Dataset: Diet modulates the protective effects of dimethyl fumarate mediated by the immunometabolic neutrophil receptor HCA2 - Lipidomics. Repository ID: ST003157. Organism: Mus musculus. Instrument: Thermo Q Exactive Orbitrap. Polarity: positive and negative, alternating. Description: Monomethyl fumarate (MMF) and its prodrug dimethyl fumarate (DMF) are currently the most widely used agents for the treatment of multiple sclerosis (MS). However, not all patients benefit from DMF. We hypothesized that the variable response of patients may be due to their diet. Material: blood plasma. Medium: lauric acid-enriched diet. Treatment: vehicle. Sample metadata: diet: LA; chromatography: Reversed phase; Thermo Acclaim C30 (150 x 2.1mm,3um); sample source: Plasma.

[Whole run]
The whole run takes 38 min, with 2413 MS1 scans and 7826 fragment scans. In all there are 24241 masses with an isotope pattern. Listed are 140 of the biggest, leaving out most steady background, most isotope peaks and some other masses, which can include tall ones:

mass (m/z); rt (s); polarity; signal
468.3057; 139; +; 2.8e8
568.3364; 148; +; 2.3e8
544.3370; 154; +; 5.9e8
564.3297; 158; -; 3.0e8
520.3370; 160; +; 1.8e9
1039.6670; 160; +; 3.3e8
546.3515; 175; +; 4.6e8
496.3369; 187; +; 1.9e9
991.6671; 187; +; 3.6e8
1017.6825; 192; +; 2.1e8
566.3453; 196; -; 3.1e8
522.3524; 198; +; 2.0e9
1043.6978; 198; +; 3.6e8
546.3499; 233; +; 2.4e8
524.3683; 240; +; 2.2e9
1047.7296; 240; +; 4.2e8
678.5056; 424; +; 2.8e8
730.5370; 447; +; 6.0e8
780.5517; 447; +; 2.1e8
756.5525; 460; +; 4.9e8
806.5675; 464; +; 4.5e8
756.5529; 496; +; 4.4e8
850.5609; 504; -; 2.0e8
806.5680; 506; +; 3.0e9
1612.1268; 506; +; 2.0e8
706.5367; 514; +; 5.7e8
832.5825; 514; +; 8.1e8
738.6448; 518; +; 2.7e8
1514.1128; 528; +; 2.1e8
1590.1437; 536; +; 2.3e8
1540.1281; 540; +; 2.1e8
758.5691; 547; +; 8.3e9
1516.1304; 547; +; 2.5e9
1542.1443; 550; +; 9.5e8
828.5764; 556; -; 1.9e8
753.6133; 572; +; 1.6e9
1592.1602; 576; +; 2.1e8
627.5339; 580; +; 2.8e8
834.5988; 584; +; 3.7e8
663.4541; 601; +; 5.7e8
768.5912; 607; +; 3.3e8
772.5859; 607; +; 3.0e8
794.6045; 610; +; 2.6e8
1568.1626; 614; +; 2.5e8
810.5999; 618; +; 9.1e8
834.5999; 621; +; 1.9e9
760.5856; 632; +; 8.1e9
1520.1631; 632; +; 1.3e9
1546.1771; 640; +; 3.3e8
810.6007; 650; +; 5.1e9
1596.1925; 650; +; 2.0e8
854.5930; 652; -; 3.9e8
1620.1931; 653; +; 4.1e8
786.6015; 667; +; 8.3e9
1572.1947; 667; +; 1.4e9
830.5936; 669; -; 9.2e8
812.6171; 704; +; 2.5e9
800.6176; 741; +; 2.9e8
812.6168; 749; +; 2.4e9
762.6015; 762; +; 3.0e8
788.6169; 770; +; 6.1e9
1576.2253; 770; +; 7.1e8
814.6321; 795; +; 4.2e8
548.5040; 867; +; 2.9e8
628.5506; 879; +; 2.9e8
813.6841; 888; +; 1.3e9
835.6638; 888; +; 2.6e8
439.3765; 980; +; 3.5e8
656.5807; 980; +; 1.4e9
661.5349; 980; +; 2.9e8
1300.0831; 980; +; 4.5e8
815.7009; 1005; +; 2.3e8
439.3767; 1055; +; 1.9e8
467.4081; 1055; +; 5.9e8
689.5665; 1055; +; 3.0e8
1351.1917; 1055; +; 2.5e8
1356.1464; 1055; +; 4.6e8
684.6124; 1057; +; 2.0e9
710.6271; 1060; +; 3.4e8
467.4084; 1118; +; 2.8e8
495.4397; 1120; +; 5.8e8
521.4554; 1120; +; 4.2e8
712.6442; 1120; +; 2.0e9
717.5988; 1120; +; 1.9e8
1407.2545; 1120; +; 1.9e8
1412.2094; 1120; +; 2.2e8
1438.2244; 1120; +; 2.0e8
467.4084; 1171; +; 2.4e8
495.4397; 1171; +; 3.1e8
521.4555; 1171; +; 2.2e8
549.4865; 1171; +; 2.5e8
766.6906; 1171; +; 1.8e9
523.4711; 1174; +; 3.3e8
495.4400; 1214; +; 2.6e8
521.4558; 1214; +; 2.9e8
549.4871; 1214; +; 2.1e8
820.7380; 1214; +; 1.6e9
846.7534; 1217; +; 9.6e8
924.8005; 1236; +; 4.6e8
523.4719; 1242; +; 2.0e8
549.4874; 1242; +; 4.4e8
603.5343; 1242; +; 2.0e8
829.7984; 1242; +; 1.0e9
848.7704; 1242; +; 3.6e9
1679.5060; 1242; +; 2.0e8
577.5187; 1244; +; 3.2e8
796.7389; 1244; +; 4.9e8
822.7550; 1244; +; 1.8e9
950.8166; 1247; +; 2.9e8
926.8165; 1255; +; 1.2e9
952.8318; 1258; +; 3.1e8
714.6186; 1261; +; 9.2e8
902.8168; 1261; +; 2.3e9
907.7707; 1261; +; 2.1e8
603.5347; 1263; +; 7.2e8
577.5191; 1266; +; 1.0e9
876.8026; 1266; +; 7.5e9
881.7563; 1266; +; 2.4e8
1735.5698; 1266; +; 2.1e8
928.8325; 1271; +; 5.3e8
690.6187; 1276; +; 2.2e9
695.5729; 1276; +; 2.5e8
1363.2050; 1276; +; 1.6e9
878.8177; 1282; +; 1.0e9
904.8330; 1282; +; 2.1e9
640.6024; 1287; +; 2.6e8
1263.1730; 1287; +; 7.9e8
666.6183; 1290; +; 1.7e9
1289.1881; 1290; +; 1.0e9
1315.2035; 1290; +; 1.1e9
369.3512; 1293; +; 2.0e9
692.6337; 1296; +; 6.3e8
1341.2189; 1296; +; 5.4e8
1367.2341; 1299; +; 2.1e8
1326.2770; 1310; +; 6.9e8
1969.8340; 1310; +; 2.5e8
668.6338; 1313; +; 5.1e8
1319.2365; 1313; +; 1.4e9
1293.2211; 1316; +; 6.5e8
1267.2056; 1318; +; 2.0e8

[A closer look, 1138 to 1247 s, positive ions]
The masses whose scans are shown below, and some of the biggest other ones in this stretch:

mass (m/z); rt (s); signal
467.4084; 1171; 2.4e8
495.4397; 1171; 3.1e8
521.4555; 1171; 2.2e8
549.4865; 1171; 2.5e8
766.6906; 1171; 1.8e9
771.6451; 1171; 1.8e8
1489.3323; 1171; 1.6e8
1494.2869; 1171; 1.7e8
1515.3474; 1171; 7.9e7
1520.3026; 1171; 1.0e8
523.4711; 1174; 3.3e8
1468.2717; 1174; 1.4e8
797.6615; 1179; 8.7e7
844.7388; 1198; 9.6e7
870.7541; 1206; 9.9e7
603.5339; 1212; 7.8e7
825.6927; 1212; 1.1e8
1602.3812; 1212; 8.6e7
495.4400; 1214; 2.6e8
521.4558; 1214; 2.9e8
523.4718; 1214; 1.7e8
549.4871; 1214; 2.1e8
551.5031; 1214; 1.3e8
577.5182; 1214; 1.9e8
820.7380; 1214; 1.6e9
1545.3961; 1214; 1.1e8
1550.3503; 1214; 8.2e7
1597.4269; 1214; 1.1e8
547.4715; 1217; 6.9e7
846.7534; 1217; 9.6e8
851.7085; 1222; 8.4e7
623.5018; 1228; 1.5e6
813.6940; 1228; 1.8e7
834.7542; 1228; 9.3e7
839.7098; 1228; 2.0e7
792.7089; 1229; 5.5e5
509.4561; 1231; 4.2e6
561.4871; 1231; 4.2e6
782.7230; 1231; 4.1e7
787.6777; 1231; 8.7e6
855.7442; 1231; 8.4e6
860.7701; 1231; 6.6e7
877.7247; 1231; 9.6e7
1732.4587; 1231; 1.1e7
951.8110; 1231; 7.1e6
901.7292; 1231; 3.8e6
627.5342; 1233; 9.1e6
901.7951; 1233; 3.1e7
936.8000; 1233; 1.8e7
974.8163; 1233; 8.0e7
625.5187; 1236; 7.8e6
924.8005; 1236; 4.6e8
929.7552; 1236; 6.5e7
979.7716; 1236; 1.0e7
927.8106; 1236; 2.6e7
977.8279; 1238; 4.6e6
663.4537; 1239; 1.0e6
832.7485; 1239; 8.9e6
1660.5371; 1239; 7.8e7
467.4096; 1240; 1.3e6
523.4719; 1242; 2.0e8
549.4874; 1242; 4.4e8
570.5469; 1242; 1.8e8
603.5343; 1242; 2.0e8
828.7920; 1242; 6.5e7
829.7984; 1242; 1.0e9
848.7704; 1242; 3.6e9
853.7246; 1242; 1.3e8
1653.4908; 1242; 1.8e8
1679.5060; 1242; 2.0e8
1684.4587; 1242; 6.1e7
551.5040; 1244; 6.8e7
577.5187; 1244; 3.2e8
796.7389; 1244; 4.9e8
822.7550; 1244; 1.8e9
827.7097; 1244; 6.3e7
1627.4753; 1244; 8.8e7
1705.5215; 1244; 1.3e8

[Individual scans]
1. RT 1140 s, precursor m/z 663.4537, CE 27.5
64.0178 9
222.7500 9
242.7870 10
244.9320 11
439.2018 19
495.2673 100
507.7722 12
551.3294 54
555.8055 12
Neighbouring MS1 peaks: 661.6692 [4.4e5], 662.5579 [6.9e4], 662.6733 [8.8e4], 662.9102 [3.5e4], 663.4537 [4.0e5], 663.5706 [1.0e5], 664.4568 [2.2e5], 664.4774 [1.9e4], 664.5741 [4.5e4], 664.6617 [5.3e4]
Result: [M+H]+ of C42H63O4P; probably Tris(2,4-di-tert-butylphenyl)phosphate, CC(C)(C)c1ccc(OP(=O)(Oc2ccc(C(C)(C)C)cc2C(C)(C)C)Oc2ccc(C(C)(C)C)cc2C(C)(C)C)c(C(C)(C)C)c1 or a near isomer. Likely class: Organic phosphoric acids and derivatives.
Possible structures for C42H63O4P [M+H]+ (probability): Tris(2,4-di-tert-butylphenyl)phosphate, CC(C)(C)c1ccc(OP(=O)(Oc2ccc(C(C)(C)C)cc2C(C)(C)C)Oc2ccc(C(C)(C)C)cc2C(C)(C)C)c(C(C)(C)C)c1 0.47; tris(3,5-ditert-butylphenyl) phosphate, CC(C)(C)c1cc(OP(=O)(Oc2cc(C(C)(C)C)cc(C(C)(C)C)c2)Oc2cc(C(C)(C)C)cc(C(C)(C)C)c2)cc(C(C)(C)C)c1 0.04; other 0.49
Peaks: 551.3294: C34H48O4P+; 495.2673: C30H40O4P+; 439.2018: C26H32O4P+

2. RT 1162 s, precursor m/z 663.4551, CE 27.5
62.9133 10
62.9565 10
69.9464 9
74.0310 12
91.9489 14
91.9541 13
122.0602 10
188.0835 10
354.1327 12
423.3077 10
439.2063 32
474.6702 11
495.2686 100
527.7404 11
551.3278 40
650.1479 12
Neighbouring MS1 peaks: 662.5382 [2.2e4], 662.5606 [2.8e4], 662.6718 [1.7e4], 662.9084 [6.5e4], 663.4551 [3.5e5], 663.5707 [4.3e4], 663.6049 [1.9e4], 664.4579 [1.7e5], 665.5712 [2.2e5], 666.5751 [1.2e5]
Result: [M+H]+ of C42H63O4P; best candidate, uncertain: Tris(2,4-di-tert-butylphenyl)phosphate, CC(C)(C)c1ccc(OP(=O)(Oc2ccc(C(C)(C)C)cc2C(C)(C)C)Oc2ccc(C(C)(C)C)cc2C(C)(C)C)c(C(C)(C)C)c1. A better scan would help confirm this.
Possible structures for C42H63O4P [M+H]+ (probability): Tris(2,4-di-tert-butylphenyl)phosphate, CC(C)(C)c1ccc(OP(=O)(Oc2ccc(C(C)(C)C)cc2C(C)(C)C)Oc2ccc(C(C)(C)C)cc2C(C)(C)C)c(C(C)(C)C)c1 0.64; tris(3,5-ditert-butylphenyl) phosphate, CC(C)(C)c1cc(OP(=O)(Oc2cc(C(C)(C)C)cc(C(C)(C)C)c2)Oc2cc(C(C)(C)C)cc(C(C)(C)C)c2)cc(C(C)(C)C)c1 0.06; other 0.30
Peaks: 551.3278: C34H48O4P+; 495.2686: C30H40O4P+; 439.2063: C26H32O4P+; 423.3077: C32H39+

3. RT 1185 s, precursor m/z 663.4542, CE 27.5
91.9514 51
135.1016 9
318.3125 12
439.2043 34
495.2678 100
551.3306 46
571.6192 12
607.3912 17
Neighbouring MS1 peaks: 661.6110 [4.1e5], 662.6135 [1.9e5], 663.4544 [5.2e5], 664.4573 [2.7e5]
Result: [M+H]+ of C42H63O4P; probably Tris(2,4-di-tert-butylphenyl)phosphate, CC(C)(C)c1ccc(OP(=O)(Oc2ccc(C(C)(C)C)cc2C(C)(C)C)Oc2ccc(C(C)(C)C)cc2C(C)(C)C)c(C(C)(C)C)c1 or a near isomer.
Possible structures for C42H63O4P [M+H]+ (probability): Tris(2,4-di-tert-butylphenyl)phosphate, CC(C)(C)c1ccc(OP(=O)(Oc2ccc(C(C)(C)C)cc2C(C)(C)C)Oc2ccc(C(C)(C)C)cc2C(C)(C)C)c(C(C)(C)C)c1 0.38; tris(3,5-ditert-butylphenyl) phosphate, CC(C)(C)c1cc(OP(=O)(Oc2cc(C(C)(C)C)cc(C(C)(C)C)c2)Oc2cc(C(C)(C)C)cc(C(C)(C)C)c2)cc(C(C)(C)C)c1 0.04; other 0.58
Peaks: 607.3912: C38H56O4P+; 551.3306: C34H48O4P+; 495.2678: C30H40O4P+; 439.2043: C26H32O4P+

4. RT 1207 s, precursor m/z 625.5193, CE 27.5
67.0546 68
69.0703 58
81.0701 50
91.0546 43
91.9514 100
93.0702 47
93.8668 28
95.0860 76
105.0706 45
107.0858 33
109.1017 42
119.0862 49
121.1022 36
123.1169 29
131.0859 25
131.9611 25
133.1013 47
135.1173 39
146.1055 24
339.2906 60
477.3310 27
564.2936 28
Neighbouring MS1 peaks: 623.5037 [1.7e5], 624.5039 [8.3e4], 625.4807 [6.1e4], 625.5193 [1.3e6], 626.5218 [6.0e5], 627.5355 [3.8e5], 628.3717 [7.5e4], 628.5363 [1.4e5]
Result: Ion formula C41H69O4+; adduct and structure open. Likely class: Glycerolipids.
Peaks: 339.2906: C21H39O3+; 135.1173: C10H15+; 133.1013: C10H13+; 131.0859: C10H11+; 123.1169: C9H15+; 121.1022: C9H13+; 119.0862: C9H11+; 109.1017: C8H13+; 107.0858: C8H11+; 105.0706: C8H9+; 95.0860: C7H11+; 93.0702: C7H9+; 91.0546: C7H7+; 81.0701: C6H9+; 69.0703: C5H9+; 67.0546: C5H7+

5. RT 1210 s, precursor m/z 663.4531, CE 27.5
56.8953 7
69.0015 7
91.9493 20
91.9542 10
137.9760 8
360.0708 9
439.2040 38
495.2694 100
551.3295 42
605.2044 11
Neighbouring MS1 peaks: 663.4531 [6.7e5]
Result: [M+H]+ of C42H63O4P; probably Tris(2,4-di-tert-butylphenyl)phosphate, CC(C)(C)c1ccc(OP(=O)(Oc2ccc(C(C)(C)C)cc2C(C)(C)C)Oc2ccc(C(C)(C)C)cc2C(C)(C)C)c(C(C)(C)C)c1 or a near isomer.
Possible structures for C42H63O4P [M+H]+ (probability): Tris(2,4-di-tert-butylphenyl)phosphate, CC(C)(C)c1ccc(OP(=O)(Oc2ccc(C(C)(C)C)cc2C(C)(C)C)Oc2ccc(C(C)(C)C)cc2C(C)(C)C)c(C(C)(C)C)c1 0.37; tris(3,5-ditert-butylphenyl) phosphate, CC(C)(C)c1cc(OP(=O)(Oc2cc(C(C)(C)C)cc(C(C)(C)C)c2)Oc2cc(C(C)(C)C)cc(C(C)(C)C)c2)cc(C(C)(C)C)c1 0.04; other 0.59
Peaks: 551.3295: C34H48O4P+; 495.2694: C30H40O4P+; 439.2040: C26H32O4P+

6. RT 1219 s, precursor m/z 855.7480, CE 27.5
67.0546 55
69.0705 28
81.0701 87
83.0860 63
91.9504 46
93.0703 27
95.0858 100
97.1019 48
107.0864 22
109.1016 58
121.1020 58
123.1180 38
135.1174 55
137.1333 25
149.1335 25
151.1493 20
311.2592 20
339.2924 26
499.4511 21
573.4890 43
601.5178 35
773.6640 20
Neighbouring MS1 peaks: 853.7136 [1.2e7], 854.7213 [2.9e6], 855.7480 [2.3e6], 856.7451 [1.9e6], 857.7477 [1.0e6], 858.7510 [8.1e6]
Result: Ion C55H99O6+, likely [M+H]+ of C55H98O6; structure open. Likely class: Glycerolipids. A better scan would help confirm this.
Peaks: 773.6640: C49H89O6+; 601.5178: C39H69O4+; 573.4890: C37H65O4+; 499.4511: C34H59O2+; 339.2924: C21H39O3+; 311.2592: C19H35O3+; 151.1493: C11H19+; 149.1335: C11H17+; 137.1333: C10H17+; 135.1174: C10H15+; 123.1180: C9H15+; 121.1020: C9H13+; 109.1016: C8H13+; 107.0864: C8H11+; 97.1019: C7H13+; 95.0858: C7H11+; 93.0703: C7H9+; 83.0860: C6H11+; 81.0701: C6H9+; 69.0705: C5H9+; 67.0546: C5H7+

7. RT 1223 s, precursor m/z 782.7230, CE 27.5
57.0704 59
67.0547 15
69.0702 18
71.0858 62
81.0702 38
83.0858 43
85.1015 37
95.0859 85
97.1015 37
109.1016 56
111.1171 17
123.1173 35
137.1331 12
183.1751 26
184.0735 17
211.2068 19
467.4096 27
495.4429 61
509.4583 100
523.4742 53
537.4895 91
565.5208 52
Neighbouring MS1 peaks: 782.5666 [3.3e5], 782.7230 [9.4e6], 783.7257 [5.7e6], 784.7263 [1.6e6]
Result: Lipid: TG 45:0 (C48H92O6, [M+NH4]+).
Peaks: 565.5208: C36H69O4+; 537.4895: C34H65O4+; 523.4742: C33H63O4+; 509.4583: C32H61O4+; 495.4429: C31H59O4+; 467.4096: C29H55O4+; 211.2068: C14H27O+; 183.1751: C12H23O+; 137.1331: C10H17+; 123.1173: C9H15+; 111.1171: C8H15+; 109.1016: C8H13+; 97.1015: C7H13+; 95.0859: C7H11+; 85.1015: C6H13+; 83.0858: C6H11+; 81.0702: C6H9+; 71.0858: C5H11+; 69.0702: C5H9+; 67.0547: C5H7+; 57.0704: C4H9+

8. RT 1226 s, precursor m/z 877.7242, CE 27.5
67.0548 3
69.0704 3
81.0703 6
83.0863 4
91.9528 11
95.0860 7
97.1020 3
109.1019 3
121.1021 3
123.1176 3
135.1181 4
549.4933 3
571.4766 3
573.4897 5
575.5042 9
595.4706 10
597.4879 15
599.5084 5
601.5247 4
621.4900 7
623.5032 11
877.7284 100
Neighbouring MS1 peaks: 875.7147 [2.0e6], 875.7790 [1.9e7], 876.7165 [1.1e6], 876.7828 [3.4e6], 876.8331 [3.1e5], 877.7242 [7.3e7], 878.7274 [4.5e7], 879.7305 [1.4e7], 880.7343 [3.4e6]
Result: Appears at about the same time as scan 6, and together they fit one molecule, C55H98O6, as [M+H]+ there and [M+Na]+ here. From this scan alone: Best ion formula, uncertain: C57H97O6+.
Peaks: 877.7284: C57H97O6+ (precursor); 623.5032: C41H67O4+; 621.4900: C41H65O4+; 601.5247: C39H69O4+; 599.5084: C39H67O4+; 597.4879: C39H65O4+; 595.4706: C39H63O4+; 575.5042: C37H67O4+; 573.4897: C37H65O4+; 571.4766: C37H63O4+; 549.4933: C35H65O4+; 135.1181: C10H15+; 123.1176: C9H15+; 121.1021: C9H13+; 109.1019: C8H13+; 97.1020: C7H13+; 95.0860: C7H11+; 83.0863: C6H11+; 81.0703: C6H9+; 69.0704: C5H9+; 67.0548: C5H7+

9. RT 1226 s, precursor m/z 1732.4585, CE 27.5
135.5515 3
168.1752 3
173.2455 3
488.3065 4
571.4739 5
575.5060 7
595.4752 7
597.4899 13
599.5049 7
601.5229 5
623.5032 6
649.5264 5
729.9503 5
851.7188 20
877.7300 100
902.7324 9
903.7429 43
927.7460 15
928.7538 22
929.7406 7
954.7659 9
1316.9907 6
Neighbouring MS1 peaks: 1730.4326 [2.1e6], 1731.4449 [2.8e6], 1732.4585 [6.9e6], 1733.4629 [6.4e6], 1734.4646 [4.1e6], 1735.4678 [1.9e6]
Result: Elutes with scan 6, and the two masses fit one molecule, C55H98O6, as [M+H]+ there and [2M+Na]+ here. The ion is then C110H196NaO12+.

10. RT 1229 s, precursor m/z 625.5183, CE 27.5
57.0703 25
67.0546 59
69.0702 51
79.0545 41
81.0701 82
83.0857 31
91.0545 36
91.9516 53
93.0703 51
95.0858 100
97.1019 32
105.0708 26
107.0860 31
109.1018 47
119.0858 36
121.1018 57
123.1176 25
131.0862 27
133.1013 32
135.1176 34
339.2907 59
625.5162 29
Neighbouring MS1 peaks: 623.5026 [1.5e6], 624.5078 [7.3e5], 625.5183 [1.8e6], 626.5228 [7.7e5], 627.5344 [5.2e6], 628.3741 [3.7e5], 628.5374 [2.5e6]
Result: Ion C41H69O4+, likely [M+H-H2O]+ of C41H70O5; structure open. Likely class: Glycerolipids.
Peaks: 625.5162: C41H69O4+ (precursor); 339.2907: C21H39O3+; 135.1176: C10H15+; 133.1013: C10H13+; 131.0862: C10H11+; 123.1176: C9H15+; 121.1018: C9H13+; 119.0858: C9H11+; 109.1018: C8H13+; 107.0860: C8H11+; 105.0708: C8H9+; 97.1019: C7H13+; 95.0858: C7H11+; 93.0703: C7H9+; 91.0545: C7H7+; 83.0857: C6H11+; 81.0701: C6H9+; 79.0545: C6H7+; 69.0702: C5H9+; 67.0546: C5H7+; 57.0703: C4H9+

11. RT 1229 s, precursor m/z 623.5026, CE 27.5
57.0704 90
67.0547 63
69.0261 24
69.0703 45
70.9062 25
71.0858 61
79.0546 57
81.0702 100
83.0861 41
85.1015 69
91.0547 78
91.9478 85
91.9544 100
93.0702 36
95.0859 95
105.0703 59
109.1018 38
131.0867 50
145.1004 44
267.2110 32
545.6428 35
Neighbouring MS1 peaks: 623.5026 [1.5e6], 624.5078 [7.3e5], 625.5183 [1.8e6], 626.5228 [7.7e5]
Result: Best ion formula, uncertain: C41H67O4+.
Peaks: 267.2110: C20H27+; 145.1004: C11H13+; 131.0867: C10H11+; 109.1018: C8H13+; 105.0703: C8H9+; 95.0859: C7H11+; 93.0702: C7H9+; 91.0547: C7H7+; 85.1015: C6H13+; 83.0861: C6H11+; 81.0702: C6H9+; 79.0546: C6H7+; 71.0858: C5H11+; 69.0703: C5H9+; 67.0547: C5H7+; 57.0704: C4H9+

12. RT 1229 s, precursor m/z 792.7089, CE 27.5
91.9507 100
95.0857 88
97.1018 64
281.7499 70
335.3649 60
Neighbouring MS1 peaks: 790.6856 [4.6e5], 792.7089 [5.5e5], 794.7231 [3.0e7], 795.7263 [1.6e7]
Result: Best ion formula, uncertain: C49H94NO6+.

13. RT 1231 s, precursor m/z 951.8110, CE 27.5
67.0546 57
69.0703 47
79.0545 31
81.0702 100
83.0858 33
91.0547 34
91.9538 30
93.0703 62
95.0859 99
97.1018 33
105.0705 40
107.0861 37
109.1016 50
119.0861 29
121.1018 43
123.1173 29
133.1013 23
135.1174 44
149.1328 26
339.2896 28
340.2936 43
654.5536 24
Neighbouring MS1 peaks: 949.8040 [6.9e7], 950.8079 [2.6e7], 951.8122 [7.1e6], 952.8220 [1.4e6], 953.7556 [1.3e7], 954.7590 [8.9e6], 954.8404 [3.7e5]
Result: Best ion formula, uncertain: C60H107N2O6+. Another ion of the same compound would help confirm this.
Peaks: 339.2896: C21H39O3+; 149.1328: C11H17+; 135.1174: C10H15+; 133.1013: C10H13+; 123.1173: C9H15+; 121.1018: C9H13+; 119.0861: C9H11+; 109.1016: C8H13+; 107.0861: C8H11+; 105.0705: C8H9+; 97.1018: C7H13+; 95.0859: C7H11+; 93.0703: C7H9+; 91.0547: C7H7+; 83.0858: C6H11+; 81.0702: C6H9+; 79.0545: C6H7+; 69.0703: C5H9+; 67.0546: C5H7+

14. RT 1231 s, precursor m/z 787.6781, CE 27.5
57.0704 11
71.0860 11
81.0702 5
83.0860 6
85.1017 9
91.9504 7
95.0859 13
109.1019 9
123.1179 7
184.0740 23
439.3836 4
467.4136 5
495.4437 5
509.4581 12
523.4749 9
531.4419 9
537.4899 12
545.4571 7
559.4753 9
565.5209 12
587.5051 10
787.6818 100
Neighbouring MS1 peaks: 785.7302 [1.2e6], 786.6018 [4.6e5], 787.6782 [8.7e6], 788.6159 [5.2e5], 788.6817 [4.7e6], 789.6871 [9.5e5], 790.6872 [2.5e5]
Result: Elutes with scan 7, and together they fit one molecule, C48H92O6, as [M+NH4]+ there and [M+Na]+ here. Without that clue: Low-mass fragments fit 123.1179 C9H15+, 109.1019 C8H13+, 95.0859 C7H11+, 85.1017 C6H13+, 83.0860 C6H11+, 81.0702 C6H9+, 71.0860 C5H11+, 57.0704 C4H9+.

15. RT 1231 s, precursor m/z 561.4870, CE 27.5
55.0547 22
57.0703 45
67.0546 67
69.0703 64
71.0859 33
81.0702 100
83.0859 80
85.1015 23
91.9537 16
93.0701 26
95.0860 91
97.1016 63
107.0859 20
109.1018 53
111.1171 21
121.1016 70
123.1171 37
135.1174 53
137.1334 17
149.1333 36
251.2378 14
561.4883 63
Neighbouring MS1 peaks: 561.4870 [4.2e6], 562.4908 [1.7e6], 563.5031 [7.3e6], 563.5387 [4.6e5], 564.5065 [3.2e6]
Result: Best ion formula, uncertain: C36H65O4+.
Peaks: 561.4883: C36H65O4+ (precursor); 251.2378: C17H31O+; 149.1333: C11H17+; 137.1334: C10H17+; 135.1174: C10H15+; 123.1171: C9H15+; 121.1016: C9H13+; 111.1171: C8H15+; 109.1018: C8H13+; 107.0859: C8H11+; 97.1016: C7H13+; 95.0860: C7H11+; 93.0701: C7H9+; 85.1015: C6H13+; 83.0859: C6H11+; 81.0702: C6H9+; 71.0859: C5H11+; 69.0703: C5H9+; 67.0546: C5H7+; 57.0703: C4H9+; 55.0547: C4H7+

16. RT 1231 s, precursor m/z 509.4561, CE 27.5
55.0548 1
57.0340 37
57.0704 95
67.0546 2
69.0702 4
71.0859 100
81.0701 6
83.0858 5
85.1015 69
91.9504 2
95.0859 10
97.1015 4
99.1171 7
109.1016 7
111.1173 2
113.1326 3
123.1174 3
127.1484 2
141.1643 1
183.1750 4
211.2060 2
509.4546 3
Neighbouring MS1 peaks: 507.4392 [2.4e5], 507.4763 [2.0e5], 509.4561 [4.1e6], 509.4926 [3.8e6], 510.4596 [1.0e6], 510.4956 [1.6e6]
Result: Best ion formula, uncertain: C32H61O4+.
Peaks: 509.4546: C32H61O4+ (precursor); 183.1750: C12H23O+; 109.1016: C8H13+; 99.1171: C7H15+; 97.1015: C7H13+; 95.0859: C7H11+; 85.1015: C6H13+; 83.0858: C6H11+; 81.0701: C6H9+; 71.0859: C5H11+; 69.0702: C5H9+; 57.0704: C4H9+; 57.0340: C3H5O+

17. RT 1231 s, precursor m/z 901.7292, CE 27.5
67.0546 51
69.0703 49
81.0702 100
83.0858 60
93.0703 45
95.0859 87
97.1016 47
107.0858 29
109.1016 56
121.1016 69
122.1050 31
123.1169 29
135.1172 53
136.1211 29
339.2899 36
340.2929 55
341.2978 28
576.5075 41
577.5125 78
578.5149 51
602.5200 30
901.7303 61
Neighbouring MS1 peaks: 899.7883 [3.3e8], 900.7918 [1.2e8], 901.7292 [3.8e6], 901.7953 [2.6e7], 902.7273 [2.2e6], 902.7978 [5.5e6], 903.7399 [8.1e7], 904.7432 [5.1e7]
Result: Best ion formula, uncertain: C57H98NaO6+.
Peaks: 901.7303: C57H98NaO6+ (precursor); 135.1172: C10H15+; 123.1169: C9H15+; 121.1016: C9H13+; 109.1016: C8H13+; 107.0858: C8H11+; 97.1016: C7H13+; 95.0859: C7H11+; 93.0703: C7H9+; 83.0858: C6H11+; 81.0702: C6H9+; 69.0703: C5H9+; 67.0546: C5H7+

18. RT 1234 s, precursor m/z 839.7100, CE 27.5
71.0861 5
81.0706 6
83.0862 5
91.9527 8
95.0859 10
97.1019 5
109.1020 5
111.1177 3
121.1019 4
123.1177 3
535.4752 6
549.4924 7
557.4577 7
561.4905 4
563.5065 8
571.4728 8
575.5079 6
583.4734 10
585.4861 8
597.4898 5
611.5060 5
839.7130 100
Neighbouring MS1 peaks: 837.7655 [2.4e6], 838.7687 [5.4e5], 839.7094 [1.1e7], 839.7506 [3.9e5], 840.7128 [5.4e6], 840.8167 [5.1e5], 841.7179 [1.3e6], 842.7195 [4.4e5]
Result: Ion C52H96NaO6+, likely [M+Na]+ of C52H96O6; structure open. Likely class: Glycerolipids.
Peaks: 839.7130: C52H96NaO6+ (precursor); 611.5060: C38H68NaO4+; 597.4898: C37H66NaO4+; 583.4734: C36H64NaO4+; 549.4924: C35H65O4+; 123.1177: C9H15+; 121.1019: C9H13+; 111.1177: C8H15+; 109.1020: C8H13+; 97.1019: C7H13+; 95.0859: C7H11+; 83.0862: C6H11+; 81.0706: C6H9+; 71.0861: C5H11+

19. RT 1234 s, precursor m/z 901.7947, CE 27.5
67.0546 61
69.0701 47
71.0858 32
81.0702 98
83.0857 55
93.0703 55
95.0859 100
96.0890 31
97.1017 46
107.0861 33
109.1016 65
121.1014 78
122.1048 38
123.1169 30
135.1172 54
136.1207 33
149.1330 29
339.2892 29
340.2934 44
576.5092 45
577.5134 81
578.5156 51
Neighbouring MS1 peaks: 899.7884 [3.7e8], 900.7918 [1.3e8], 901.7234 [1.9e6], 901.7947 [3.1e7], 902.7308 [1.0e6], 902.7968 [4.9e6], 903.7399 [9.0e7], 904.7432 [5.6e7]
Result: Ion formula C56H105N2O6+; adduct and structure open. Another ion of the same compound would help confirm this.
Peaks: 578.5156: C36H68NO4+; 577.5134: C32H69N2O6+; 339.2892: C21H39O3+; 149.1330: C11H17+; 135.1172: C10H15+; 123.1169: C9H15+; 121.1014: C9H13+; 109.1016: C8H13+; 107.0861: C8H11+; 97.1017: C7H13+; 95.0859: C7H11+; 93.0703: C7H9+; 83.0857: C6H11+; 81.0702: C6H9+; 71.0858: C5H11+; 69.0701: C5H9+; 67.0546: C5H7+

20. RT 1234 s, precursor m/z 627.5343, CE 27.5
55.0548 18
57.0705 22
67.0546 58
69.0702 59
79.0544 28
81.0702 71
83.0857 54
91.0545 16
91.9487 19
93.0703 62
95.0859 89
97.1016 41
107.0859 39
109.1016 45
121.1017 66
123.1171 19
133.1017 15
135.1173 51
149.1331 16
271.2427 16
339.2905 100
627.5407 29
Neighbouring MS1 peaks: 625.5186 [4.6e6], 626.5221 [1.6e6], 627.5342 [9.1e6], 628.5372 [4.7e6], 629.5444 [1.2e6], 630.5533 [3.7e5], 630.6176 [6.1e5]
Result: Ion formula C41H71O4+; adduct and structure open. Likely class: Glycerolipids.
Peaks: 627.5407: C41H71O4+ (precursor); 339.2905: C21H39O3+; 271.2427: C20H31+; 149.1331: C11H17+; 135.1173: C10H15+; 133.1017: C10H13+; 123.1171: C9H15+; 121.1017: C9H13+; 109.1016: C8H13+; 107.0859: C8H11+; 97.1016: C7H13+; 95.0859: C7H11+; 93.0703: C7H9+; 91.0545: C7H7+; 83.0857: C6H11+; 81.0702: C6H9+; 79.0544: C6H7+; 69.0702: C5H9+; 67.0546: C5H7+; 57.0705: C4H9+; 55.0548: C4H7+

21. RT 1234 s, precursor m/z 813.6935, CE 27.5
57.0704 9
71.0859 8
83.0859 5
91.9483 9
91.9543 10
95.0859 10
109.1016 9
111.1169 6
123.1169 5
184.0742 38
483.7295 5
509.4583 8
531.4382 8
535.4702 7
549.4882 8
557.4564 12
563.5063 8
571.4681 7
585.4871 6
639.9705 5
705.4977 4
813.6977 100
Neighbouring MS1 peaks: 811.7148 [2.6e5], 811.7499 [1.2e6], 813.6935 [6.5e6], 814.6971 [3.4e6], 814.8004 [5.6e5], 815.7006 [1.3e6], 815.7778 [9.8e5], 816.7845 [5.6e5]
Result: Low-mass fragments fit 111.1169 C8H15+, 109.1016 C8H13+, 95.0859 C7H11+, 83.0859 C6H11+, 71.0859 C5H11+, 57.0704 C4H9+.

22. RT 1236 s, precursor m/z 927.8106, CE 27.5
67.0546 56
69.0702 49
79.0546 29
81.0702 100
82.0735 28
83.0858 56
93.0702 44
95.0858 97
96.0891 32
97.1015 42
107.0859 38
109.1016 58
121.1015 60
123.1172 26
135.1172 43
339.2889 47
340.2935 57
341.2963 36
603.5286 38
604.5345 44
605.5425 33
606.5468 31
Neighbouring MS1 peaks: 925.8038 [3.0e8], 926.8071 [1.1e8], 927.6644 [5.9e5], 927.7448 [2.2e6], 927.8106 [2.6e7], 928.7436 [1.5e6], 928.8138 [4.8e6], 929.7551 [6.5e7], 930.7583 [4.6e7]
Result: Ion formula C58H107N2O6+; adduct and structure open. Another ion of the same compound would help confirm this.
Peaks: 606.5468: C38H72NO4+; 604.5345: C38H70NO4+; 603.5286: C34H71N2O6+; 341.2963: C23H37N2+; 339.2889: C21H39O3+; 135.1172: C10H15+; 123.1172: C9H15+; 121.1015: C9H13+; 109.1016: C8H13+; 107.0859: C8H11+; 97.1015: C7H13+; 95.0858: C7H11+; 93.0702: C7H9+; 83.0858: C6H11+; 81.0702: C6H9+; 79.0546: C6H7+; 69.0702: C5H9+; 67.0546: C5H7+

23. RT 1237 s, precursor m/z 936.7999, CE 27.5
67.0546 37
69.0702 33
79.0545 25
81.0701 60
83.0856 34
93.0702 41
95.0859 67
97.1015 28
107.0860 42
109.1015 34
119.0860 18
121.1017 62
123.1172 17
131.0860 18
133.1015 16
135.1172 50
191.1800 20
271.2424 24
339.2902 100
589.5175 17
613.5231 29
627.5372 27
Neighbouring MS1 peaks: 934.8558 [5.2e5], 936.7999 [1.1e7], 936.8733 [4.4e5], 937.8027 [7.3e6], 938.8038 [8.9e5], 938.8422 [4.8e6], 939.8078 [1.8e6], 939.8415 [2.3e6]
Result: [M+NH4]+ of TG 57:7, C60H102O6 (rule-based lipid annotation).
Peaks: 627.5372: C41H71O4+; 613.5231: C40H69O4+; 589.5175: C38H69O4+; 339.2902: C21H39O3+; 271.2424: C20H31+; 191.1800: C14H23+; 135.1172: C10H15+; 133.1015: C10H13+; 131.0860: C10H11+; 123.1172: C9H15+; 121.1017: C9H13+; 119.0860: C9H11+; 109.1015: C8H13+; 107.0860: C8H11+; 97.1015: C7H13+; 95.0859: C7H11+; 93.0702: C7H9+; 83.0856: C6H11+; 81.0701: C6H9+; 79.0545: C6H7+; 69.0702: C5H9+; 67.0546: C5H7+

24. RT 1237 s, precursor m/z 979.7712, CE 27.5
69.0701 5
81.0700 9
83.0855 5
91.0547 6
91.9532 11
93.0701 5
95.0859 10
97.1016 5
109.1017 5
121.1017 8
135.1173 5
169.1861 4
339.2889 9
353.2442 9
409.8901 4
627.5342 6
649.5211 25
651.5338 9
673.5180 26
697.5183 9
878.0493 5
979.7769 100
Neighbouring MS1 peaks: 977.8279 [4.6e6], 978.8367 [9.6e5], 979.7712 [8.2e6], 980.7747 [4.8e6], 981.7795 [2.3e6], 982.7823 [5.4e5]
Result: Best ion formula, uncertain: C63H104NaO6+.
Peaks: 979.7769: C63H104NaO6+ (precursor); 353.2442: C22H34NaO2+; 135.1173: C10H15+; 121.1017: C9H13+; 109.1017: C8H13+; 97.1016: C7H13+; 95.0859: C7H11+; 93.0701: C7H9+; 91.0547: C7H7+; 83.0855: C6H11+; 81.0700: C6H9+; 69.0701: C5H9+

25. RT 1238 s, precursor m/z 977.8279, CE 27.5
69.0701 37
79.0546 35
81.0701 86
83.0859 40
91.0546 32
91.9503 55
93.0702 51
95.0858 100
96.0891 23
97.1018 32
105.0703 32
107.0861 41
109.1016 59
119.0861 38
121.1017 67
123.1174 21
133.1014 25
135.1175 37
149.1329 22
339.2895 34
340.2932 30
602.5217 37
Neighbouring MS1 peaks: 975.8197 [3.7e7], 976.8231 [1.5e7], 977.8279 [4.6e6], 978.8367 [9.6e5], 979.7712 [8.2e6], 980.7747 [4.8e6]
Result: Ion formula C62H109N2O6+; adduct and structure open. Another ion of the same compound would help confirm this.
Peaks: 339.2895: C21H39O3+; 149.1329: C11H17+; 135.1175: C10H15+; 133.1014: C10H13+; 123.1174: C9H15+; 121.1017: C9H13+; 119.0861: C9H11+; 109.1016: C8H13+; 107.0861: C8H11+; 105.0703: C8H9+; 97.1018: C7H13+; 95.0858: C7H11+; 93.0702: C7H9+; 91.0546: C7H7+; 83.0859: C6H11+; 81.0701: C6H9+; 79.0546: C6H7+; 69.0701: C5H9+

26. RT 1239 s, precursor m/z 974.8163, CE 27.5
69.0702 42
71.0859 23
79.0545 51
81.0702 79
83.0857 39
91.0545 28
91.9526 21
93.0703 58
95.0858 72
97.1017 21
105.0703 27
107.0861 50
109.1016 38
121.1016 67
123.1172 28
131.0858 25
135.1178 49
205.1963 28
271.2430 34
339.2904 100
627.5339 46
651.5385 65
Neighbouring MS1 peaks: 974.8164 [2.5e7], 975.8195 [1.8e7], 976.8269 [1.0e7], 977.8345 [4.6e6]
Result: [M+NH4]+ of TG 60:9, C63H104O6 (rule-based lipid annotation). Sum composition; the individual chains are not resolved.
Peaks: 651.5385: C43H71O4+; 627.5339: C41H71O4+; 339.2904: C21H39O3+; 271.2430: C20H31+; 205.1963: C15H25+; 135.1178: C10H15+; 131.0858: C10H11+; 123.1172: C9H15+; 121.1016: C9H13+; 109.1016: C8H13+; 107.0861: C8H11+; 105.0703: C8H9+; 97.1017: C7H13+; 95.0858: C7H11+; 93.0703: C7H9+; 91.0545: C7H7+; 83.0857: C6H11+; 81.0702: C6H9+; 79.0545: C6H7+; 71.0859: C5H11+; 69.0702: C5H9+

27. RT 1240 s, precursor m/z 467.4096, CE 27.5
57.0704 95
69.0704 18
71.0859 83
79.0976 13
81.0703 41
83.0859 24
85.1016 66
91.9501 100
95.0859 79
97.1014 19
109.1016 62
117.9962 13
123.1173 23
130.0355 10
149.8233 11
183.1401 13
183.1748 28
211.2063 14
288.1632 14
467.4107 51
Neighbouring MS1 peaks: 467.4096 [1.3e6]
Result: Ion formula C29H55O4+; adduct and structure open. Likely class: Glycerolipids.
Peaks: 467.4107: C29H55O4+ (precursor); 211.2063: C14H27O+; 183.1748: C12H23O+; 183.1401: C11H19O2+; 123.1173: C9H15+; 109.1016: C8H13+; 97.1014: C7H13+; 95.0859: C7H11+; 85.1016: C6H13+; 83.0859: C6H11+; 81.0703: C6H9+; 71.0859: C5H11+; 69.0704: C5H9+; 57.0704: C4H9+

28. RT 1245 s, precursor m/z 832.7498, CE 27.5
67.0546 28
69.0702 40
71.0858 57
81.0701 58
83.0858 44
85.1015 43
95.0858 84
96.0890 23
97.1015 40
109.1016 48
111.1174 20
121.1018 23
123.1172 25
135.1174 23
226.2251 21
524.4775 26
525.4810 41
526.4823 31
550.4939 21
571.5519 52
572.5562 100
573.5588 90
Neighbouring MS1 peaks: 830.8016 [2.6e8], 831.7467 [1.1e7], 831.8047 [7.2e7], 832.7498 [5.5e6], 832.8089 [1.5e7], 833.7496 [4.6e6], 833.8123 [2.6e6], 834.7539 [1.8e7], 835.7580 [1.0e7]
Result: Low-mass fragments fit 135.1174 C10H15+, 123.1172 C9H15+, 121.1018 C9H13+, 111.1174 C8H15+, 109.1016 C8H13+, 97.1015 C7H13+, 95.0858 C7H11+, 85.1015 C6H13+, 83.0858 C6H11+, 81.0701 C6H9+, 71.0858 C5H11+, 69.0702 C5H9+, 67.0546 C5H7+. The spectrum may be mixed.

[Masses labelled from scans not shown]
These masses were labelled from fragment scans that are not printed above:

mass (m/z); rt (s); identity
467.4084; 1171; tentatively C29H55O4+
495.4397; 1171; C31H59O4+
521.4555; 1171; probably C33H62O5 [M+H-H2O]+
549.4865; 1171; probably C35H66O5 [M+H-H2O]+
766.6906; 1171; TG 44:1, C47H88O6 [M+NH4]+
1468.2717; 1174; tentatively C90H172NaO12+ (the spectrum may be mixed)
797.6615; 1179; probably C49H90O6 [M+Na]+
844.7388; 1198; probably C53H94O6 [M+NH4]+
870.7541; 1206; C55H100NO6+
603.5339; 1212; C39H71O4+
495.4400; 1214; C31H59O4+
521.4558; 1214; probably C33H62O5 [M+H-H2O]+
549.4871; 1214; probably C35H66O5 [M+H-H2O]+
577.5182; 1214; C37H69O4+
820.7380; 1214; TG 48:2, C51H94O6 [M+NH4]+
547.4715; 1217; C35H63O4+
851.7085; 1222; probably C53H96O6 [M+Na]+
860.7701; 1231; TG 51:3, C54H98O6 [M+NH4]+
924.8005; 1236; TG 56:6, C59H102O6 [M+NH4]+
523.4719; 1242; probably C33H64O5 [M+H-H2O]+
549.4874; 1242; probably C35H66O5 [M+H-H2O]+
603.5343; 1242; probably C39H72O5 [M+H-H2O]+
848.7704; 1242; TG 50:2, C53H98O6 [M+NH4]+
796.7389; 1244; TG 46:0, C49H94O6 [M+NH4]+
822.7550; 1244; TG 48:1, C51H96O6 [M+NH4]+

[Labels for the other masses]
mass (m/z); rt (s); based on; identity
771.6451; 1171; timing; probably [M+Na]+ of the molecule that gives 766.6906 (TG 44:1)
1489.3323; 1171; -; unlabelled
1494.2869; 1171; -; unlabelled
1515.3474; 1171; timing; probably [2M+NH4]+ of the molecule that gives 766.6906 (TG 44:1)
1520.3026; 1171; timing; probably [2M+Na]+ of the molecule that gives 766.6906 (TG 44:1)
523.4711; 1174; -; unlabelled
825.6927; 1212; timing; probably [M+Na]+ of the molecule that gives 820.7380 (TG 48:2)
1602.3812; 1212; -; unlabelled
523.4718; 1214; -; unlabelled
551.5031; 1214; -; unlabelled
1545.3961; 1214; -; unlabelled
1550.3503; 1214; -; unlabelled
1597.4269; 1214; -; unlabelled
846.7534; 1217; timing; probably [M+NH4]+ of the molecule that gives 851.7085 (C53H96O6)
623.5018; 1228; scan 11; tentatively C41H67O4+
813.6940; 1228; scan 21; unlabelled
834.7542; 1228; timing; probably [M+NH4]+ of the molecule that gives 839.7098 (C52H96O6)
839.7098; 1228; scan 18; probably C52H96O6 [M+Na]+
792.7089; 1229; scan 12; tentatively C49H94NO6+
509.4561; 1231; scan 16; tentatively C32H61O4+
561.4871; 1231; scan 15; tentatively C36H65O4+
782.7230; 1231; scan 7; TG 45:0, C48H92O6 [M+NH4]+
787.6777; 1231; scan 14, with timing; probably [M+Na]+ of the molecule that gives 782.7230 (TG 45:0)
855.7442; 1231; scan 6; probably C55H98O6 [M+H]+
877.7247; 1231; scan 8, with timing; tentatively C57H97O6+, though it may just be [M+Na]+ of the molecule that gives 855.7442 (C55H98O6)
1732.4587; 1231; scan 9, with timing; probably [2M+Na]+ of the molecule that gives 855.7442 (C55H98O6)
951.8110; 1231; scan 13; tentatively C60H107N2O6+
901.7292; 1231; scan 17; tentatively C57H98NaO6+
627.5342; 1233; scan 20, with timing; C41H71O4+, probably an in-source fragment of the molecule that gives 974.8163 (TG 60:9)
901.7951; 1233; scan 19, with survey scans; probably an isotope peak of 898.7853, and not the ion that its scan alone suggests
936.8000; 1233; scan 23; TG 57:7, C60H102O6 [M+NH4]+
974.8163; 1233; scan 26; TG 60:9, C63H104O6 [M+NH4]+
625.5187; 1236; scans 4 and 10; probably C41H70O5 [M+H-H2O]+
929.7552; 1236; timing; probably [M+Na]+ of the molecule that gives 924.8005 (TG 56:6)
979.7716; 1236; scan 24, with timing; probably [M+Na]+ of the molecule that gives 974.8163 (TG 60:9)
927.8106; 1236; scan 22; probably C58H107N2O6+
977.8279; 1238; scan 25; probably C62H109N2O6+
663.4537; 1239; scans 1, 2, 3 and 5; likely Tris(2,4-di-tert-butylphenyl)phosphate or an isomer, C42H63O4P [M+H]+, usually a lab contaminant
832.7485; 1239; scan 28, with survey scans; probably an isotope peak of 831.7468
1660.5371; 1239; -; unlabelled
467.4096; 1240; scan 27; C29H55O4+
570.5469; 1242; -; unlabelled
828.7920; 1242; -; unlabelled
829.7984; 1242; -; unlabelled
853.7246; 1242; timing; probably [M+Na]+ of the molecule that gives 848.7704 (TG 50:2)
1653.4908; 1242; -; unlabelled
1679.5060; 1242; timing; probably [2M+NH4]+ of the molecule that gives 848.7704 (TG 50:2)
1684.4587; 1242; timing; probably [2M+Na]+ of the molecule that gives 848.7704 (TG 50:2)
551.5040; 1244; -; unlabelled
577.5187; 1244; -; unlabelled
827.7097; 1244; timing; probably [M+Na]+ of the molecule that gives 822.7550 (TG 48:1)
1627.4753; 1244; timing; probably [2M+NH4]+ of the molecule that gives 822.7550 (TG 48:1)
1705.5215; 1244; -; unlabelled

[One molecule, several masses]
- At 1171 s, 4 masses probably come from one molecule, TG 44:1 (C47H88O6): 766.6906 [M+NH4]+, 771.6451 [M+Na]+, 1520.3026 [2M+Na]+ and 1515.3474 [2M+NH4]+.
- At 1214 s, 2 masses probably come from one molecule, TG 48:2 (C51H94O6): 820.7380 [M+NH4]+ and 825.6927 [M+Na]+.
- At 1222 s, 2 masses probably come from one molecule, C53H96O6: 851.7085 [M+Na]+ and 846.7534 [M+NH4]+.
- At 1228 s, 2 masses probably come from one molecule, C52H96O6: 839.7098 [M+Na]+ and 834.7542 [M+NH4]+.
- At 1231 s, 2 masses probably come from one molecule, TG 45:0 (C48H92O6): 782.7230 [M+NH4]+ and 787.6777 [M+Na]+.
- At 1231 s, 2 masses probably come from one molecule, C55H98O6: 855.7442 [M+H]+ and 1732.4587 [2M+Na]+.
- At 1233 s, 3 masses probably come from one molecule, TG 60:9 (C63H104O6): 974.8163 [M+NH4]+, 979.7716 [M+Na]+ and 627.5342 fragment.
- At 1236 s, 2 masses probably come from one molecule, TG 56:6 (C59H102O6): 924.8005 [M+NH4]+ and 929.7552 [M+Na]+.
- At 1242 s, 4 masses probably come from one molecule, TG 50:2 (C53H98O6): 848.7704 [M+NH4]+, 853.7246 [M+Na]+, 1684.4587 [2M+Na]+ and 1679.5060 [2M+NH4]+.
- At 1244 s, 3 masses probably come from one molecule, TG 48:1 (C51H96O6): 822.7550 [M+NH4]+, 827.7097 [M+Na]+ and 1627.4753 [2M+NH4]+.